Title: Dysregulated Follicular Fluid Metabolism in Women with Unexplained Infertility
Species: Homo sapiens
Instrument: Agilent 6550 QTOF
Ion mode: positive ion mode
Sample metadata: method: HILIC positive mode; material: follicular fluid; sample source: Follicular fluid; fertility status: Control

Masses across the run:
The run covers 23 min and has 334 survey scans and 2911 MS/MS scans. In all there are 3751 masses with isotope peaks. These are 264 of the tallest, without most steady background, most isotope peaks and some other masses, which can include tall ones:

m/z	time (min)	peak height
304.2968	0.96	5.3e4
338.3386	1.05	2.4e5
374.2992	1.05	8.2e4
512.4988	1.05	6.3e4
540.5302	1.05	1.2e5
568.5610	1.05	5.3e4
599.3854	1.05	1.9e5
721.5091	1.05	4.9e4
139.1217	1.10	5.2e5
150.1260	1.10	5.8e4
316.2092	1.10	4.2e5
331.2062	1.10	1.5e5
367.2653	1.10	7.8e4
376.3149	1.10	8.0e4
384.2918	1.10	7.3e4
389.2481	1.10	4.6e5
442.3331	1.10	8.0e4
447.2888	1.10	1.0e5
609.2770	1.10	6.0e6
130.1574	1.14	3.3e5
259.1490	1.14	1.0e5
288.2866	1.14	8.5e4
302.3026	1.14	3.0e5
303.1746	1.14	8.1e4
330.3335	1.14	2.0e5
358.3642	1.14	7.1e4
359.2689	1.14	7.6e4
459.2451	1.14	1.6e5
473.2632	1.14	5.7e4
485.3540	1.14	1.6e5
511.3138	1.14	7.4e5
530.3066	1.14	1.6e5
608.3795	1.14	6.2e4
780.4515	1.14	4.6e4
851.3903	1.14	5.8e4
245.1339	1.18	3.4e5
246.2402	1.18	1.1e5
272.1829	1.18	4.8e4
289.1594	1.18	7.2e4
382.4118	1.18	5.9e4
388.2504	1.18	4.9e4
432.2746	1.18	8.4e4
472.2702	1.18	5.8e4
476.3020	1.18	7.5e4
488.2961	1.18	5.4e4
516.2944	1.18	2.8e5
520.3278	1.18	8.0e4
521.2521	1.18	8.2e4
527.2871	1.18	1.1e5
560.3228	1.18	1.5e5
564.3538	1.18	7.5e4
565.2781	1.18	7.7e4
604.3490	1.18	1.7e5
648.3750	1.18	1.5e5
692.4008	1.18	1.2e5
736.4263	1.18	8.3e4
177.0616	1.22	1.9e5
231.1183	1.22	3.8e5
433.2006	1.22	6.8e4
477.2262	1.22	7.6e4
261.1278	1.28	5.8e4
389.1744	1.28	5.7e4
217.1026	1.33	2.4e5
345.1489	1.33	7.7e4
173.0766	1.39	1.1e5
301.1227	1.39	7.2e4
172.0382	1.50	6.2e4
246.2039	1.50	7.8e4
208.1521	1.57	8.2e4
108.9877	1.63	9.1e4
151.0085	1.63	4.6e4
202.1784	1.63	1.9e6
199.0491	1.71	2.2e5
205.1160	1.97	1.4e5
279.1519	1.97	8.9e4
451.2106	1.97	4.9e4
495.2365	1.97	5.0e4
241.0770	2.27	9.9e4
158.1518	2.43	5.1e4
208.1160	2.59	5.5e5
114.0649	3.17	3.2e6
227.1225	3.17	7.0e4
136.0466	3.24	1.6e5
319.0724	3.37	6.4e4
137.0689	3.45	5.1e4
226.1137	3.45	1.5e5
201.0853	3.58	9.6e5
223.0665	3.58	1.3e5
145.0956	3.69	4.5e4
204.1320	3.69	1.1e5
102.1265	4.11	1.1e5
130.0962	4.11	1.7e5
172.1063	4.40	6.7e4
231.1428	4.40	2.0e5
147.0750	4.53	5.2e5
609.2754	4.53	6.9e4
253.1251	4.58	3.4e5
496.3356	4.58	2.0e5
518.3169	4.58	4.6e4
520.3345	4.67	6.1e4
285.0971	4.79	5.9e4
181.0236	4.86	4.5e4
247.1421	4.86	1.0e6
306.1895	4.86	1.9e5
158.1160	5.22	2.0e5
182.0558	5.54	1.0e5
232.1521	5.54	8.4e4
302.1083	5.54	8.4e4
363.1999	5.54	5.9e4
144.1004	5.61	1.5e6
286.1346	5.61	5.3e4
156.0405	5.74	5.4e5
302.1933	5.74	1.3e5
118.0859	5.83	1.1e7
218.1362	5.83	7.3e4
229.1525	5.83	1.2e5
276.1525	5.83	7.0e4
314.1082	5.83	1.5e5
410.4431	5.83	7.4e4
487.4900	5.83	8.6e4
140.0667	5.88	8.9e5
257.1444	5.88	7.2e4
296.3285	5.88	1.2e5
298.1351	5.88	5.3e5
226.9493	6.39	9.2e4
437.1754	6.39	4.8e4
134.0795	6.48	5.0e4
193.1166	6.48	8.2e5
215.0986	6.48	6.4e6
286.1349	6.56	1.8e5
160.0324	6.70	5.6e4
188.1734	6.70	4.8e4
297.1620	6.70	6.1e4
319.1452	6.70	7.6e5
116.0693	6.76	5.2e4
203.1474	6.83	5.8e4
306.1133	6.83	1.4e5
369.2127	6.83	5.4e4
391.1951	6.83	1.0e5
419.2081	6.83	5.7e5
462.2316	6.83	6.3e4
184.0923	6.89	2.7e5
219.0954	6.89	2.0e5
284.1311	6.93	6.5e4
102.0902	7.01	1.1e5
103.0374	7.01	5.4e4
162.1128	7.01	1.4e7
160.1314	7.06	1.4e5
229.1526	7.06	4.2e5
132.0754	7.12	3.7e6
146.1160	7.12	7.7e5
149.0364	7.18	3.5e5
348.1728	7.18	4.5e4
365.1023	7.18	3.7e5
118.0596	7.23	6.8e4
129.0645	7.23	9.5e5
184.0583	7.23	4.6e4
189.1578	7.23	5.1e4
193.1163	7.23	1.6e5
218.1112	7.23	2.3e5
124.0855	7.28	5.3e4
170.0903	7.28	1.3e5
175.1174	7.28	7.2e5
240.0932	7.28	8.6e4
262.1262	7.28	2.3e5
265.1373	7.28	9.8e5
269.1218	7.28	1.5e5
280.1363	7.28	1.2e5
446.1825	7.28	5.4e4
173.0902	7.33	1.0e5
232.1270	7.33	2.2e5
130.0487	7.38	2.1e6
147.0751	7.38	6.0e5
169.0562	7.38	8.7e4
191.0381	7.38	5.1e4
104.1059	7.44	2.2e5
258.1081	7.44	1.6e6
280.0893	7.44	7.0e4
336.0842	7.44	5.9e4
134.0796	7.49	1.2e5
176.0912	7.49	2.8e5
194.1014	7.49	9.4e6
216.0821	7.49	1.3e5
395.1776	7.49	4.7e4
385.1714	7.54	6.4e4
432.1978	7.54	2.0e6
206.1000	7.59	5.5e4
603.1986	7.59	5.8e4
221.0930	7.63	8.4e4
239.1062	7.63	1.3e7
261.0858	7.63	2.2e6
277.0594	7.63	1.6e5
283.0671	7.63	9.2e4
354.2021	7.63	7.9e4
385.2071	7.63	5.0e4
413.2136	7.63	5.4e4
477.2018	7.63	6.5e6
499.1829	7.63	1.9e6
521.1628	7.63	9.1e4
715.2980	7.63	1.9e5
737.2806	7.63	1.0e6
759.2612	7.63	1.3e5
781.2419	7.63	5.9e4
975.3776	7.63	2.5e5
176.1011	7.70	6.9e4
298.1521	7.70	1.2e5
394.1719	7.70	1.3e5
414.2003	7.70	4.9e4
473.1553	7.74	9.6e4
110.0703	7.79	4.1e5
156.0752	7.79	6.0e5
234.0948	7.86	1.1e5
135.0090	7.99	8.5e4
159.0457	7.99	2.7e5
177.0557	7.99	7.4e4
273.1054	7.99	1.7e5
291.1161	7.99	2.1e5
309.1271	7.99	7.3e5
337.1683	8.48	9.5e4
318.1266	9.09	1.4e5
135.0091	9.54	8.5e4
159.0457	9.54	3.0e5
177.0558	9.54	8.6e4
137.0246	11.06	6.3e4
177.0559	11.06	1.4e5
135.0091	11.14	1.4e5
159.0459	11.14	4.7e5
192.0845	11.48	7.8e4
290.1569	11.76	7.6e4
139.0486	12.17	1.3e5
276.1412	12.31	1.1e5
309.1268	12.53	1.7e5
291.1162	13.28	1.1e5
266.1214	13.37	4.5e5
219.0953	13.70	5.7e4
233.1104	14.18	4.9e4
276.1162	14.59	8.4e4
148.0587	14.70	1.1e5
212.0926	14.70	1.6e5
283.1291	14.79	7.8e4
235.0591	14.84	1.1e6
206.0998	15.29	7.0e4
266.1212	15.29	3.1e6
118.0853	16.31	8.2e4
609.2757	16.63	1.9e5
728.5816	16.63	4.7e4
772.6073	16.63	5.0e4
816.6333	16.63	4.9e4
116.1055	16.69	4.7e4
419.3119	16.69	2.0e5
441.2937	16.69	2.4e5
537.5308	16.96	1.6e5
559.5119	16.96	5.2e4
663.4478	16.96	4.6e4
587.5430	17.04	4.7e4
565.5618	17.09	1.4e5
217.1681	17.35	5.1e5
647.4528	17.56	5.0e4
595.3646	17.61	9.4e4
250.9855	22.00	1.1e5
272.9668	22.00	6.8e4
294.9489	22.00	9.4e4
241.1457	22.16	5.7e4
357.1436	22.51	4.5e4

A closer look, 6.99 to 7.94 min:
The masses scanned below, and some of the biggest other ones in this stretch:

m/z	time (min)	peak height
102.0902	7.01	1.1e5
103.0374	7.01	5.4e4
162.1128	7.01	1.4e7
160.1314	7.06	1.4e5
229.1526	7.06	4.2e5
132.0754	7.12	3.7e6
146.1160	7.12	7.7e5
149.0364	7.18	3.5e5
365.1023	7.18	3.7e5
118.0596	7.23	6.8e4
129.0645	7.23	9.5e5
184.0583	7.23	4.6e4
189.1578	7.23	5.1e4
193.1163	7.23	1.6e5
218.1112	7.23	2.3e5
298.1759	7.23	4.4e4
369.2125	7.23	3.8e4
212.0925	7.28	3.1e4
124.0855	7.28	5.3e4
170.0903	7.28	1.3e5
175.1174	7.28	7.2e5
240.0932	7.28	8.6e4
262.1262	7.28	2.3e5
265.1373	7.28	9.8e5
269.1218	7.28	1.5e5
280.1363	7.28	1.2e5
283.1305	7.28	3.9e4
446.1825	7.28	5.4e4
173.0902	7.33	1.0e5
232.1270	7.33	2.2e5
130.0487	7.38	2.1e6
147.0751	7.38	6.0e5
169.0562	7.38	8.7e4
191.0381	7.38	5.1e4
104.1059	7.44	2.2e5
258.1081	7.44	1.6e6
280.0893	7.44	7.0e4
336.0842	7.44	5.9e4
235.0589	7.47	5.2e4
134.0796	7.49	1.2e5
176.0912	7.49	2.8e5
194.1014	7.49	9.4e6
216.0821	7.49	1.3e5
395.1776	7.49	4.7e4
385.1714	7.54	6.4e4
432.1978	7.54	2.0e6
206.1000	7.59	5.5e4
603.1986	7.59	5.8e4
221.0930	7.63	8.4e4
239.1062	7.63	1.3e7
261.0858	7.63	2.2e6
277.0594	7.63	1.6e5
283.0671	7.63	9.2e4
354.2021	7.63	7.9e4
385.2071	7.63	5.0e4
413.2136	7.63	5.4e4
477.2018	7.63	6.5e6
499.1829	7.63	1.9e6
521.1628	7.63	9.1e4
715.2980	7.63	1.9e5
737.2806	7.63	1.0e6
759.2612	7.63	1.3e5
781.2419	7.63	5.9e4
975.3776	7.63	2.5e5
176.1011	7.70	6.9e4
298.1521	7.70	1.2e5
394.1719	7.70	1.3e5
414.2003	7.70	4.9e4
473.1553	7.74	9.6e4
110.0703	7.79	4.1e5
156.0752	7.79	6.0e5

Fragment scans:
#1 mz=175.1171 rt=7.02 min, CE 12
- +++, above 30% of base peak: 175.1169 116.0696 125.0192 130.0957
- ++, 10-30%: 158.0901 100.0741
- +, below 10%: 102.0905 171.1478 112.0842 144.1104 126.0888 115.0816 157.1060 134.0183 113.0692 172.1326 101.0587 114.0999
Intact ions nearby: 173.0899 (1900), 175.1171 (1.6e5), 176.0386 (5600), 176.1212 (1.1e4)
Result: C6H15N4O2+; most likely C6H14N4O2 as [M+H]+. No structure assigned. Likely class: Carboxylic acids and derivatives.
Structure candidates for C6H14N4O2 [M+H]+, most likely first:
  Arginine, NC(N)=NCCCC(N)C(=O)O 20%
  not listed 80%
Assigned peaks:
  100.0741 C5H10NO+ (loss of CH5N3O)
  102.0905 C5H12NO+ (loss of CH3N3O)
  113.0692 C5H9N2O+ (loss of CH6N2O)
  116.0696 C5H10NO2+ (loss of CH5N3)
  130.0957 C5H12N3O+ (loss of CH3NO)
  158.0901 C6H12N3O2+ (loss of NH3)
  175.1169 C6H15N4O2+ precursor

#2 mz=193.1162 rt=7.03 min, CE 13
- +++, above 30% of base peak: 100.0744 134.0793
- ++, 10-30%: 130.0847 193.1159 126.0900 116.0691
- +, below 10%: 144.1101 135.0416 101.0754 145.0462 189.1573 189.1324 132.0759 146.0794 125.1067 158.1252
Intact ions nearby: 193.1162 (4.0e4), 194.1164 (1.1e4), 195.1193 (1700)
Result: Tentative composition C7H17N2O4+. This ion alone may not settle the call.
Assigned peaks:
  100.0744 C5H10NO+ (loss of C2H7NO3)
  116.0691 C5H10NO2+ (loss of C2H7NO2)
  130.0847 C6H12NO2+ (loss of CH5NO2)
  134.0793 C5H12NO3+ (loss of C2H5NO)
  146.0794 C6H12NO3+ (loss of CH5NO)
  193.1159 C7H17N2O4+ precursor

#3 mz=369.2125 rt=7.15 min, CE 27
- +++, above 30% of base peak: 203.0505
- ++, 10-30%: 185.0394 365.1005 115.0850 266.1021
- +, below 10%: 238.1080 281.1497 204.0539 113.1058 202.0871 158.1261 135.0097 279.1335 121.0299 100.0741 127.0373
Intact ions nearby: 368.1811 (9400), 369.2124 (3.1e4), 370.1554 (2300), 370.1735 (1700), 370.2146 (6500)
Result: By mass alone: 115.0850 C5H11N2O+, 113.1058 C6H13N2+.

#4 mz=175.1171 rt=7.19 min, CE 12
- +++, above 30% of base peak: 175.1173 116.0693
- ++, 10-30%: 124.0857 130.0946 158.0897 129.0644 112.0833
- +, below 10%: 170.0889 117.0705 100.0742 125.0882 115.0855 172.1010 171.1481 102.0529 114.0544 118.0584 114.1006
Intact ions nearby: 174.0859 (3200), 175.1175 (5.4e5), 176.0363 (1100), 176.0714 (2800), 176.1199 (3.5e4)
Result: Ion formula C6H15N4O2+; adduct and structure open. A better scan would help confirm this.

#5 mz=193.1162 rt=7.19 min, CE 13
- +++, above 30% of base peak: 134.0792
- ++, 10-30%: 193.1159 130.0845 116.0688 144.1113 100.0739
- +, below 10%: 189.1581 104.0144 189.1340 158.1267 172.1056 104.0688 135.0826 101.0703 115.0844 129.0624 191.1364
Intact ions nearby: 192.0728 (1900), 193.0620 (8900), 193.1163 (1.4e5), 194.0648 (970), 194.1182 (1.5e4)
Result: Tentative composition C7H17N2O4+. This ion alone may not settle the call.
Assigned peaks:
  100.0739 C5H10NO+ (loss of C2H7NO3)
  104.0688 C4H10NO2+ (loss of C3H7NO2)
  116.0688 C5H10NO2+ (loss of C2H7NO2)
  130.0845 C6H12NO2+ (loss of CH5NO2)
  134.0792 C5H12NO3+ (loss of C2H5NO)
  193.1159 C7H17N2O4+ precursor

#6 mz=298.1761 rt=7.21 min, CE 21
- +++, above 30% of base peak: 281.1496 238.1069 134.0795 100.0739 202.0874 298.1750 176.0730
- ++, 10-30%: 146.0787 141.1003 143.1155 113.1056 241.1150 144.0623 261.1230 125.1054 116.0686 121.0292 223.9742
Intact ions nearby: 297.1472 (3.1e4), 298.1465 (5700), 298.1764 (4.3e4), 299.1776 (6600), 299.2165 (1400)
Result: Neutral losses: NH3 to 281.1496. By mass alone: 134.0795 C5H12NO3+, 125.1054 C7H13N2+, 113.1056 C6H13N2+.

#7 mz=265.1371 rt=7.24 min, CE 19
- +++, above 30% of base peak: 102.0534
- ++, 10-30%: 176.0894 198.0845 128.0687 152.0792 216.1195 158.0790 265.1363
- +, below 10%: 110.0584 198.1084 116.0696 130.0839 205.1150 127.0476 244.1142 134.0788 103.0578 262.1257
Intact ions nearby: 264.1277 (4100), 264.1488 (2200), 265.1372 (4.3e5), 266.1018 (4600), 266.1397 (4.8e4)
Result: Ranked ion formulas (unconfirmed): C10H21N2O6+ 0.78. If right, neutral C10H20N2O6, [M+H]+. Under C10H21N2O6+: fragments: 176.0894 C7H14NO4+, 158.0790 C7H12NO3+, 128.0687 C6H10NO2+, 116.0696 C5H10NO2+, 110.0584 C6H8NO+, 102.0534 C4H8NO2+.

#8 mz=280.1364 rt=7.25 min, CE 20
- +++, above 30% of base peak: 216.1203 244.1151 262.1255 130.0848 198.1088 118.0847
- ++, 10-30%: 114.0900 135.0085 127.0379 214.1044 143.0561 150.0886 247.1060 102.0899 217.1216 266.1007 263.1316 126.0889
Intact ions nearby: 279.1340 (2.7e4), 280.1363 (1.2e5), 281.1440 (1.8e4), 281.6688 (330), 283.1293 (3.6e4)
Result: C11H22NO7+; most likely C11H21NO7 as [M+H]+. No structure assigned. Likely class: Carboxylic acids and derivatives.
Structure candidates for C11H21NO7 [M+H]+, most likely first:
  CC(C)C(NCC(=O)C(O)C(O)C(O)CO)C(=O)O 22%
  N-(1-Deoxy-1-fructosyl)valine, CC(C)C(NCC1(O)OC(CO)C(O)C1O)C(=O)O 20%
  N-(1-deoxy-fructopyranos-1-yl)-valine betaine, CC(C)C(NCC1(O)OCC(O)C(O)C1O)C(=O)O 19%
  CC(C)C(NC(C=O)C(O)C(O)C(O)CO)C(=O)O 8%
  not listed 31%
Assigned peaks:
  102.0899 C5H12NO+
  114.0900 C6H12NO+
  118.0847 C5H12NO2+
  127.0379 C6H7O3+
  130.0848 C6H12NO2+
  214.1044 C10H16NO4+
  216.1203 C10H18NO4+ (loss of CH2O2 + H2O)
  244.1151 C11H18NO5+ (loss of 2 H2O)
  262.1255 C11H20NO6+ (loss of H2O)

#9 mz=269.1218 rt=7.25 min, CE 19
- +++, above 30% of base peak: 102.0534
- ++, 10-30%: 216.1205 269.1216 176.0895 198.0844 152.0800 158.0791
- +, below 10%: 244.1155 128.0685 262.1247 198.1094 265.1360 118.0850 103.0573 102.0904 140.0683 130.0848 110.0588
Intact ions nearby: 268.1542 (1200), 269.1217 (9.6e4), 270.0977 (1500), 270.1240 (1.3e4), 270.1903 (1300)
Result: Ranked ion formulas (unconfirmed): C11H17N4O4+ 0.23. By mass alone: 152.0800 C7H10N3O+, 118.0850 C5H12NO2+, 102.0534 C4H8NO2+.

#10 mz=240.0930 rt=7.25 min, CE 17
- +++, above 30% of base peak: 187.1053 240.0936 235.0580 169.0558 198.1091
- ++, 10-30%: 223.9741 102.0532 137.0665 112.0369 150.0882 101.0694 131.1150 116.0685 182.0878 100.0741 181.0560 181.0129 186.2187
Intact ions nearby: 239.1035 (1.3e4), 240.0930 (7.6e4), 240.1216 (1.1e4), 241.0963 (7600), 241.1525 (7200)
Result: By mass alone: 102.0532 C4H8NO2+, 101.0694 C4H9N2O+.

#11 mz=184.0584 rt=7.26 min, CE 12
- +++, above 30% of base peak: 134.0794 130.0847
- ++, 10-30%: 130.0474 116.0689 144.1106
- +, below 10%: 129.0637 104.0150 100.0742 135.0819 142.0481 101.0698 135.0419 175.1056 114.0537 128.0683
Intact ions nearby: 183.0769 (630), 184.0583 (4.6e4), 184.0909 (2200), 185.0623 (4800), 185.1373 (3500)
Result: Tentative composition C8H10NO4+. Possibly formed in the source. Some main peaks are unassigned, so the spectrum may be mixed.

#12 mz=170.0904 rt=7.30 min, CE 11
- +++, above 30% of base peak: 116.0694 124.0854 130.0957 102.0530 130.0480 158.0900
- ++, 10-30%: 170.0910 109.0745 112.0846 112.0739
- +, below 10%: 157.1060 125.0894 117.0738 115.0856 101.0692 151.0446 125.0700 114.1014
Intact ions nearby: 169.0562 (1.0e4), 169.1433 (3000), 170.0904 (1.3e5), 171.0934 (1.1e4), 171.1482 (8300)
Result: C7H12N3O2+; most likely C7H11N3O2 as [M+H]+. No structure assigned. A better scan would help confirm this.
Structure candidates, most likely first:
  1-Methyl-L-histidine, Cn1cnc(CC(N)C(=O)O)c1 as [M+H]+ 7%
  3-methylhistidine, C[n+]1c[nH]cc1CC(N)C(=O)O as [M+H]+ 4%
  not listed 89%
Assigned peaks:
  101.0692 C4H9N2O+ (loss of C3H3NO)
  109.0745 C6H9N2+ (loss of CH3NO2)
  112.0739 C6H10NO+ (loss of CH2N2O)
  115.0856 C5H11N2O+ (loss of C2HNO)
  116.0694 C5H10NO2+ (loss of C2H2N2)
  124.0854 C6H10N3+ (loss of CH2O2)
  125.0700 C6H9N2O+ (loss of CH3NO)
  170.0910 C7H12N3O2+ precursor

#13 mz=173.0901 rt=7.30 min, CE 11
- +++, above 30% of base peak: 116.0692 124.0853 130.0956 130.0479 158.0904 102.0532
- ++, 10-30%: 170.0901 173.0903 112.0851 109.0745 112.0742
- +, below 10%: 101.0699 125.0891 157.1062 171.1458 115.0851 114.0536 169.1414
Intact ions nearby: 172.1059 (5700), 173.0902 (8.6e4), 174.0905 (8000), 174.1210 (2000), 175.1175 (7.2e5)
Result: [M+H]+ of C7H12N2O3; a weak lead is Glycyl-L-proline, NCC(=O)N1CCCC1C(=O)O or something close to it.

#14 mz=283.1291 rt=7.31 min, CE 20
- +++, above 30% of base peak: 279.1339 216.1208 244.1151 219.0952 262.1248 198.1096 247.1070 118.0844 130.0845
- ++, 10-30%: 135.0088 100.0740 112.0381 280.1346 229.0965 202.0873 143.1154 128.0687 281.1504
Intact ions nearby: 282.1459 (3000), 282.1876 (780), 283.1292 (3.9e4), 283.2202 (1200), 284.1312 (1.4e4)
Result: Neutral losses: 2 H2O to 247.1070, 3 H2O to 229.0965. By mass alone: 118.0844 C5H12NO2+, 112.0381 C5H6NO2+.

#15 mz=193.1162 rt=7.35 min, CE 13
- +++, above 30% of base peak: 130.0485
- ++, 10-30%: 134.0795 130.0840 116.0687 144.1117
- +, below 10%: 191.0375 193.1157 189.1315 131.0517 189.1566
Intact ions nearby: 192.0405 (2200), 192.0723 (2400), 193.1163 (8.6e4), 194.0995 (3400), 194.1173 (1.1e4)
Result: Tentative composition C7H17N2O4+. The call may need more than this one scan.
Structure candidates for C7H16N2O4 [M+H]+, most likely first:
  NC(=O)CCNC(CO)(CO)CO 22%
  not listed 78%
Assigned peaks:
  116.0687 C5H10NO2+ (loss of C2H7NO2)
  130.0485 C5H8NO3+
  134.0795 C5H12NO3+ (loss of C2H5NO)
  193.1157 C7H17N2O4+ precursor

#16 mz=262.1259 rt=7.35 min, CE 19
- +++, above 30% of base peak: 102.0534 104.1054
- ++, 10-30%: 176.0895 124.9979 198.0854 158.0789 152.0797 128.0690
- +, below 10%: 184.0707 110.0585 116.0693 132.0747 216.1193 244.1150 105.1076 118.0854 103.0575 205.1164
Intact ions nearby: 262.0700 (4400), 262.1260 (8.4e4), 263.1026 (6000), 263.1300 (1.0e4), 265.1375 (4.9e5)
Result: Comes out with scan 8, whose fragments include this mass, so it may be a piece formed before the scan. Without that clue: Tentative composition C11H20NO6+. Likely class: Carboxylic acids and derivatives.
Assigned peaks:
  102.0534 C4H8NO2+
  104.1054 C5H14NO+
  110.0585 C6H8NO+
  116.0693 C5H10NO2+
  118.0854 C5H12NO2+
  128.0690 C6H10NO2+
  158.0789 C7H12NO3+
  176.0895 C7H14NO4+ (loss of C4H6O2)
  244.1150 C11H18NO5+ (loss of H2O)

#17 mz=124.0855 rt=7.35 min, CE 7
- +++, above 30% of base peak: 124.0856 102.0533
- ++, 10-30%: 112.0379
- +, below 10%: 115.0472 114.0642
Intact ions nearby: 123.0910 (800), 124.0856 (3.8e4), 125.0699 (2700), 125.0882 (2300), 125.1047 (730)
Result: Appears at about the same time as scan 12, whose fragments include this mass, so it may be a piece broken off in the ion source. Without that clue: Ion formula C6H10N3+; adduct and structure open. Possibly formed in the source. Some main peaks are unassigned, so the spectrum may be mixed.

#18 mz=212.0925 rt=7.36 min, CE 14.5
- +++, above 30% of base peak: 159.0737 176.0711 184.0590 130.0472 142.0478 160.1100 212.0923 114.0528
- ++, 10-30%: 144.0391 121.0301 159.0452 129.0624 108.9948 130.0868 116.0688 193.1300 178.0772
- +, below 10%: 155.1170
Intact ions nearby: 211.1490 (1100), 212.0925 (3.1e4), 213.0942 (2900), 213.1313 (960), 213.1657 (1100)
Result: Neutral losses: 2 H2O to 176.0711, C3H9NO2 to 121.0301.

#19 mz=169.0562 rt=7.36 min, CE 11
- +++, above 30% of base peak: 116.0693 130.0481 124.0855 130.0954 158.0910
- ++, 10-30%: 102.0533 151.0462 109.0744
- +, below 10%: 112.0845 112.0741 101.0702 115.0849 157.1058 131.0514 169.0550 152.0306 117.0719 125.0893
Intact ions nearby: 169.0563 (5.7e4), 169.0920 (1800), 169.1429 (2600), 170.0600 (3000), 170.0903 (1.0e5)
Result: [M+Na]+ of C5H10N2O3; best candidate, uncertain: Glutamine, NC(=O)CCC(N)C(=O)O. Likely class: Carboxylic acids and derivatives. This ion alone may not settle the call.
Assigned peaks:
  101.0702 C4H9N2O+ (loss of CHNaO2)
  102.0533 C4H8NO2+ (loss of CH2NNaO)
  116.0693 C5H10NO2+ (loss of NNaO)
  130.0481 C5H8NO3+ (loss of H2NNa)
  151.0462 C5H8N2NaO2+ (loss of H2O)
  169.0550 C5H10N2NaO3+ precursor

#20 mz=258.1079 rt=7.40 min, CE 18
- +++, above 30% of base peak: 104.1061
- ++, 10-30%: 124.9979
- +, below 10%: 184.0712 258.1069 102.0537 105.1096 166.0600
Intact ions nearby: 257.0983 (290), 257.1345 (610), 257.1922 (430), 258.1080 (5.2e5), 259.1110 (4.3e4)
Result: Ion formula C8H21NO6P+; adduct and structure open. Likely class: Glycerophospholipids.
Assigned peaks:
  102.0537 C4H8NO2+
  104.1061 C5H14NO+
  124.9979 C2H6O4P+
  184.0712 C5H15NO4P+ (loss of C3H6O2)
  258.1069 C8H21NO6P+ precursor

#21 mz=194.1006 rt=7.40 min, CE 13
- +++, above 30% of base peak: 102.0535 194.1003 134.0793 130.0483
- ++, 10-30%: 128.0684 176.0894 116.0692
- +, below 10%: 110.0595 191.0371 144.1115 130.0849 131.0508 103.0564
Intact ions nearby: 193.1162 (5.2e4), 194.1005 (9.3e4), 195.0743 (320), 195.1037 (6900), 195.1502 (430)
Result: Tentative composition C7H16NO5+. The call may need more than this one scan.
Assigned peaks:
  102.0535 C4H8NO2+ (loss of C3H8O3)
  110.0595 C6H8NO+
  116.0692 C5H10NO2+ (loss of C2H6O3)
  130.0483 C5H8NO3+
  130.0849 C6H12NO2+ (loss of CH2O2 + H2O)
  134.0793 C5H12NO3+ (loss of C2H4O2)
  176.0894 C7H14NO4+ (loss of H2O)
  194.1003 C7H16NO5+ precursor

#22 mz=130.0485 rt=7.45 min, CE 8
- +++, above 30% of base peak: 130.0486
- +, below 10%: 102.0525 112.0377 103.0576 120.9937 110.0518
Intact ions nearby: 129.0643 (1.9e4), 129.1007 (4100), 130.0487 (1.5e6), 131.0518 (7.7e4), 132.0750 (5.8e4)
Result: Comes out with scan 19, and the two masses fit one molecule, C5H10N2O3, as [M+Na]+ there and [M+H-NH3]+ here. The ion is then C5H8NO3+.

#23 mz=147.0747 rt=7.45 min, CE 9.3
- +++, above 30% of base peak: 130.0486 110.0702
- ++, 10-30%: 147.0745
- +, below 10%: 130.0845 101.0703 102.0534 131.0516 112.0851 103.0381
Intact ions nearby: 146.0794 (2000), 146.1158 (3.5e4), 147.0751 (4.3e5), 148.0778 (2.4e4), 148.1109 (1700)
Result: Appears at about the same time as scan 19, and together they fit one molecule, C5H10N2O3, as [M+Na]+ there and [M+H]+ here. So this ion is probably C5H11N2O3+.
Assigned peaks:
  101.0703 C4H9N2O+ (loss of CH2O2)
  102.0534 C4H8NO2+ (loss of CH3NO)
  130.0486 C5H8NO3+ (loss of NH3)
  147.0745 C5H11N2O3+ precursor

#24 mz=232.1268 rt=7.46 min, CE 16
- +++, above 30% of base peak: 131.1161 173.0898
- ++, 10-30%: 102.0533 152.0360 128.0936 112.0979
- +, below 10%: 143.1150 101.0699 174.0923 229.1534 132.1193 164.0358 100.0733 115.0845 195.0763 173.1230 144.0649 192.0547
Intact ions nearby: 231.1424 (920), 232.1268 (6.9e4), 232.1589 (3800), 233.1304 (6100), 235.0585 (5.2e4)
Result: Ranked ion formulas (unconfirmed): C9H18N3O4+ 0.18. By mass alone: 173.0898 C7H13N2O3+, 102.0533 C4H8NO2+, 101.0699 C4H9N2O+.

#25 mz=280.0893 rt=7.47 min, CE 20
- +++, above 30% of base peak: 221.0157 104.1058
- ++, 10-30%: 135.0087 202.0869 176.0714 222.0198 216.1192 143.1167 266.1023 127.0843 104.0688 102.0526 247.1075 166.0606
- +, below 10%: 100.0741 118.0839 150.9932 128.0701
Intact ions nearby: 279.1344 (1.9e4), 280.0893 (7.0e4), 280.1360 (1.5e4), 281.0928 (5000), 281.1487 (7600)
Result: [M+Na]+ of C8H20NO6P; best candidate, uncertain: Glycero-3-phosphocholine, C[N+](C)(C)CCOP(=O)([O-])OCC(O)CO. Likely class: Glycerophospholipids.
Structure candidates for C8H20NO6P [M+Na]+, most likely first:
  Glycero-3-phosphocholine, C[N+](C)(C)CCOP(=O)([O-])OCC(O)CO 61%
  beta-glycerylphosphocholine, C[N+](C)(C)CCOP(=O)([O-])OC(CO)CO 7%
  not listed 32%
Assigned peaks:
  100.0741 C5H10NO+
  104.0688 C4H10NO2+
  104.1058 C5H14NO+
  128.0701 C6H10NO2+
  166.0606 C5H13NO3P+
  221.0157 C5H11NaO6P+ (loss of C3H9N)

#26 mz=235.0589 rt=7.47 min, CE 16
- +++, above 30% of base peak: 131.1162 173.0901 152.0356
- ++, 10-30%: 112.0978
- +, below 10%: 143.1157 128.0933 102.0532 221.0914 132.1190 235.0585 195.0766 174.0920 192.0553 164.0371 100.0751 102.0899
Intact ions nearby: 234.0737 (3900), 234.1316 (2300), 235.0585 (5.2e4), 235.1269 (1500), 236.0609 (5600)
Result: By mass alone: 173.0901 C7H13N2O3+, 102.0532 C4H8NO2+.

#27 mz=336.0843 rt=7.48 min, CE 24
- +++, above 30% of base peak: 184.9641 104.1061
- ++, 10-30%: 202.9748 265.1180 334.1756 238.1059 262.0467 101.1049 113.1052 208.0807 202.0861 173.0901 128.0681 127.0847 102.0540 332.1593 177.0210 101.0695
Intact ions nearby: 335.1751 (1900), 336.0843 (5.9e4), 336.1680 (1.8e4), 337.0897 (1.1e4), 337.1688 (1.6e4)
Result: By mass alone: 173.0901 C7H13N2O3+, 104.1061 C5H14NO+, 102.0540 C4H8NO2+, 101.0695 C4H9N2O+. Possible markers: 104.1061 (choline).

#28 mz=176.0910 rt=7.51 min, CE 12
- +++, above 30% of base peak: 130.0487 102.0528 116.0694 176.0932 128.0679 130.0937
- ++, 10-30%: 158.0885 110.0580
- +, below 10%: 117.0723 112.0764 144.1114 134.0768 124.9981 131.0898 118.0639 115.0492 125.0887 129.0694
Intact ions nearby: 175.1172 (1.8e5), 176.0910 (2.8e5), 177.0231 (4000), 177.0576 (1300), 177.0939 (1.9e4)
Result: Elutes with scan 21, and the two masses fit one molecule, C7H15NO5, as [M+H]+ there and [M+H-H2O]+ here. Going by this scan only: Neutral losses: C2H6O to 130.0487, C2H4O2 to 116.0694. By mass alone: 130.0487 C5H8NO3+, 116.0694 C5H10NO2+.

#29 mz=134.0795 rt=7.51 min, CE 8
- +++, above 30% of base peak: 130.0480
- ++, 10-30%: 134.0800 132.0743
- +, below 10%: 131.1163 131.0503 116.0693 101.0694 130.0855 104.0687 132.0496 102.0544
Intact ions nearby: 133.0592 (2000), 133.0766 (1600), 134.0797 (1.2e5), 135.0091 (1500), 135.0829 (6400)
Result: Comes out with scan 21, which has this ion among its fragments, so it may be a piece broken off in the ion source. Without that clue: By mass alone: 116.0693 C5H10NO2+.

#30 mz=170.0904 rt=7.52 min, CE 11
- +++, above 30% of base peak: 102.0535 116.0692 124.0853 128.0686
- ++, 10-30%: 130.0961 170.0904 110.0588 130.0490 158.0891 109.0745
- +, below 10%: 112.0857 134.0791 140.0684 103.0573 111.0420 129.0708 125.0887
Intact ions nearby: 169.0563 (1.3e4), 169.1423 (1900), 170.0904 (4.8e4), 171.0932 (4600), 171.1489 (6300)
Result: C7H12N3O2+; most likely C7H11N3O2 as [M+H]+. No structure assigned. A better scan would help confirm this.
Structure candidates, most likely first:
  1-Methyl-L-histidine, Cn1cnc(CC(N)C(=O)O)c1 as [M+H]+ 7%
  3-methylhistidine, C[n+]1c[nH]cc1CC(N)C(=O)O as [M+H]+ 4%
  not listed 89%
Assigned peaks:
  102.0535 C4H8NO2+ (loss of C3H4N2)
  109.0745 C6H9N2+ (loss of CH3NO2)
  110.0588 C6H8NO+ (loss of CH4N2O)
  112.0857 C5H10N3+ (loss of C2H2O2)
  116.0692 C5H10NO2+ (loss of C2H2N2)
  124.0853 C6H10N3+ (loss of CH2O2)
  128.0686 C6H10NO2+ (loss of CH2N2)
  170.0904 C7H12N3O2+ precursor

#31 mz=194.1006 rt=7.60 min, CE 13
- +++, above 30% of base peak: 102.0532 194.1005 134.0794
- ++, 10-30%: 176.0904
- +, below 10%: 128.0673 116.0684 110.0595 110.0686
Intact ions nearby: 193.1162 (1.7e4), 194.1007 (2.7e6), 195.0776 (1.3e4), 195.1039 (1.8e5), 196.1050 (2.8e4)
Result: [M+H]+ of C7H15NO5; a weak lead is CC(NCC(O)C(O)CO)C(=O)O or something close to it.
Structure candidates for C7H15NO5 [M+H]+, most likely first:
  CC(NCC(O)C(O)CO)C(=O)O 48%
  not listed 52%
Assigned peaks:
  102.0532 C4H8NO2+ (loss of C3H8O3)
  110.0595 C6H8NO+
  134.0794 C5H12NO3+ (loss of C2H4O2)
  176.0904 C7H14NO4+ (loss of H2O)
  194.1005 C7H16NO5+ precursor

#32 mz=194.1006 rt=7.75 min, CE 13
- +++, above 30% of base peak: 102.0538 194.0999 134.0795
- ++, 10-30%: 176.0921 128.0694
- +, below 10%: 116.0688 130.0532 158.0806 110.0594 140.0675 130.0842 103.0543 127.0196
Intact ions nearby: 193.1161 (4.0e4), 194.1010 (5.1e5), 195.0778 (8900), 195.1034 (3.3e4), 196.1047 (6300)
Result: [M+H]+ of C7H15NO5; a weak lead is CC(NCC(O)C(O)CO)C(=O)O or something close to it.
Structure candidates for C7H15NO5 [M+H]+, most likely first:
  CC(NCC(O)C(O)CO)C(=O)O 46%
  not listed 54%
Assigned peaks:
  102.0538 C4H8NO2+ (loss of C3H8O3)
  110.0594 C6H8NO+
  116.0688 C5H10NO2+ (loss of C2H6O3)
  128.0694 C6H10NO2+
  134.0795 C5H12NO3+ (loss of C2H4O2)
  158.0806 C7H12NO3+ (loss of 2 H2O)
  194.0999 C7H16NO5+ precursor

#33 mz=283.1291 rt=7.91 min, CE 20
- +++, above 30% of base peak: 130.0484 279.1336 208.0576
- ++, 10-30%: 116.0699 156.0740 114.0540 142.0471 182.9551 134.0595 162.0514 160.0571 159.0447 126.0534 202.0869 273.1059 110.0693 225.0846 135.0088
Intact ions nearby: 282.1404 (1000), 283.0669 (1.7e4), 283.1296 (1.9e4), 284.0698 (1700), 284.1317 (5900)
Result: By mass alone: 130.0484 C5H8NO3+, 116.0699 C5H10NO2+, 114.0540 C5H8NO2+.

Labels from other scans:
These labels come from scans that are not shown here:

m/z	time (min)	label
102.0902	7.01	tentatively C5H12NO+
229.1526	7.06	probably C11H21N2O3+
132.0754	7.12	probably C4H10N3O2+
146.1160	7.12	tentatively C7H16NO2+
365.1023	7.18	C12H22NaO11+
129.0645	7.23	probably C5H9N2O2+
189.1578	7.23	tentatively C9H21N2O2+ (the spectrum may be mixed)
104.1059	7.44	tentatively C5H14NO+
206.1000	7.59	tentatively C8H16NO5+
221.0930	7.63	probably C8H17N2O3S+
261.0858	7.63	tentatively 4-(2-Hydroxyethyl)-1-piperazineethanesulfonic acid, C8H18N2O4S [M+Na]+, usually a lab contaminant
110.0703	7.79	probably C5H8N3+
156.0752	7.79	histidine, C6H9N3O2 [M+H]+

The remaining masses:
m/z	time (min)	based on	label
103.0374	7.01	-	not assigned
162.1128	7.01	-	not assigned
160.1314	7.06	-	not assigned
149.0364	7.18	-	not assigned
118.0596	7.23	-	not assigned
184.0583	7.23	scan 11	tentatively C8H10NO4+ (the spectrum may be mixed)
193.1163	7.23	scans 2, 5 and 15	tentatively C7H17N2O4+
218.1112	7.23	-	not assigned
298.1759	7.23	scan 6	not assigned
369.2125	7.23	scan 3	not assigned
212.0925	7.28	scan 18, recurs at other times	not assigned (perhaps background, or a peak's tail)
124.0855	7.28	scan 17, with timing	C6H10N3+, probably an in-source fragment of the molecule that gives 170.0903 (C7H11N3O2)
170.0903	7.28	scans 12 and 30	probably C7H11N3O2 [M+H]+
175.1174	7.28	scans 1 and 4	probably C6H14N4O2 [M+H]+
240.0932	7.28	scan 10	not assigned
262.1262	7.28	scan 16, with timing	C11H20NO6+, probably an in-source fragment of the molecule that gives 280.1363 (C11H21NO7)
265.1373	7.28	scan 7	not assigned
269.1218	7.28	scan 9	not assigned
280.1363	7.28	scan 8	probably C11H21NO7 [M+H]+
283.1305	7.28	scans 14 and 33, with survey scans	probably an isotope peak of 280.1363
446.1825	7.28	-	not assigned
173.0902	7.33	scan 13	tentatively Glycyl-L-proline or an isomer, C7H12N2O3 [M+H]+
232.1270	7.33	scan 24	not assigned
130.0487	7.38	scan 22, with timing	probably [M+H-NH3]+ of the molecule that gives 169.0562 (tentatively Glutamine)
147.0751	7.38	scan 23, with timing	probably [M+H]+ of the molecule that gives 169.0562 (tentatively Glutamine)
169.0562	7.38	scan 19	tentatively Glutamine, C5H10N2O3 [M+Na]+
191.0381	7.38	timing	probably [M+2Na-H]+ of the molecule that gives 169.0562 (tentatively Glutamine)
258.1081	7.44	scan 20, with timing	probably [M+H]+ of the molecule that gives 280.0893 (tentatively Glycero-3-phosphocholine)
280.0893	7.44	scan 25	tentatively Glycero-3-phosphocholine, C8H20NO6P [M+Na]+
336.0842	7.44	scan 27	not assigned
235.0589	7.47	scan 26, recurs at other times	not assigned (perhaps background, or a peak's tail)
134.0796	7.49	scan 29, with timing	probably an in-source fragment of the molecule that gives 194.1014 (tentatively CC(NCC(O)C(O)CO)C(=O)O or an isomer)
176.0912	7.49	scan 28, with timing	probably [M+H-H2O]+ of the molecule that gives 194.1014 (tentatively CC(NCC(O)C(O)CO)C(=O)O or an isomer)
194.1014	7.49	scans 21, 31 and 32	tentatively CC(NCC(O)C(O)CO)C(=O)O or an isomer, C7H15NO5 [M+H]+
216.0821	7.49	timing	probably [M+Na]+ of the molecule that gives 194.1014 (tentatively CC(NCC(O)C(O)CO)C(=O)O or an isomer)
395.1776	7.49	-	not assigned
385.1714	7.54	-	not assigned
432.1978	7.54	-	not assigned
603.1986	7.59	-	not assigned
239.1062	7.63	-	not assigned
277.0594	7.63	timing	probably [M+K]+ of the molecule that gives 261.0858 (C8H18N2O4S), usually a lab contaminant
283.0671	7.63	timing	probably [M+2Na-H]+ of the molecule that gives 261.0858 (C8H18N2O4S), usually a lab contaminant
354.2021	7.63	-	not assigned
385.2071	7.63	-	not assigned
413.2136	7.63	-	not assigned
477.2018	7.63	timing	probably [2M+H]+ of the molecule that gives 261.0858 (C8H18N2O4S), usually a lab contaminant
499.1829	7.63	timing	probably [2M+Na]+ of the molecule that gives 261.0858 (C8H18N2O4S), usually a lab contaminant
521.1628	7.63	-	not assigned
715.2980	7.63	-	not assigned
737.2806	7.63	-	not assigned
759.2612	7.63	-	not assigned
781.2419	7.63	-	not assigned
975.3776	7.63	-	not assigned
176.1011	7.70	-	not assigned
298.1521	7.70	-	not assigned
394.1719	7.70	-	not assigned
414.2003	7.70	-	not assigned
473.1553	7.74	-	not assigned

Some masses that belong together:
- At 7.28 min, 2 masses probably come from one molecule, C7H11N3O2: 170.0903 [M+H]+ and 124.0855 fragment.
- At 7.28 min, 2 masses probably come from one molecule, C11H21NO7: 280.1363 [M+H]+ and 262.1262 fragment.
- At 7.38 min, 4 masses probably come from one molecule, tentatively Glutamine (C5H10N2O3): 169.0562 [M+Na]+, 147.0751 [M+H]+, 191.0381 [M+2Na-H]+ and 130.0487 [M+H-NH3]+.
- At 7.44 min, 2 masses probably come from one molecule, tentatively Glycero-3-phosphocholine (C8H20NO6P): 280.0893 [M+Na]+ and 258.1081 [M+H]+.
- At 7.49 min, 4 masses probably come from one molecule, tentatively CC(NCC(O)C(O)CO)C(=O)O or an isomer (C7H15NO5): 194.1014 [M+H]+, 216.0821 [M+Na]+, 176.0912 [M+H-H2O]+ and 134.0796 fragment.
- At 7.63 min, 5 masses probably come from one molecule, tentatively 4-(2-Hydroxyethyl)-1-piperazineethanesulfonic acid (C8H18N2O4S), usually a lab contaminant: 261.0858 [M+Na]+, 277.0594 [M+K]+, 283.0671 [M+2Na-H]+, 477.2018 [2M+H]+ and 499.1829 [2M+Na]+.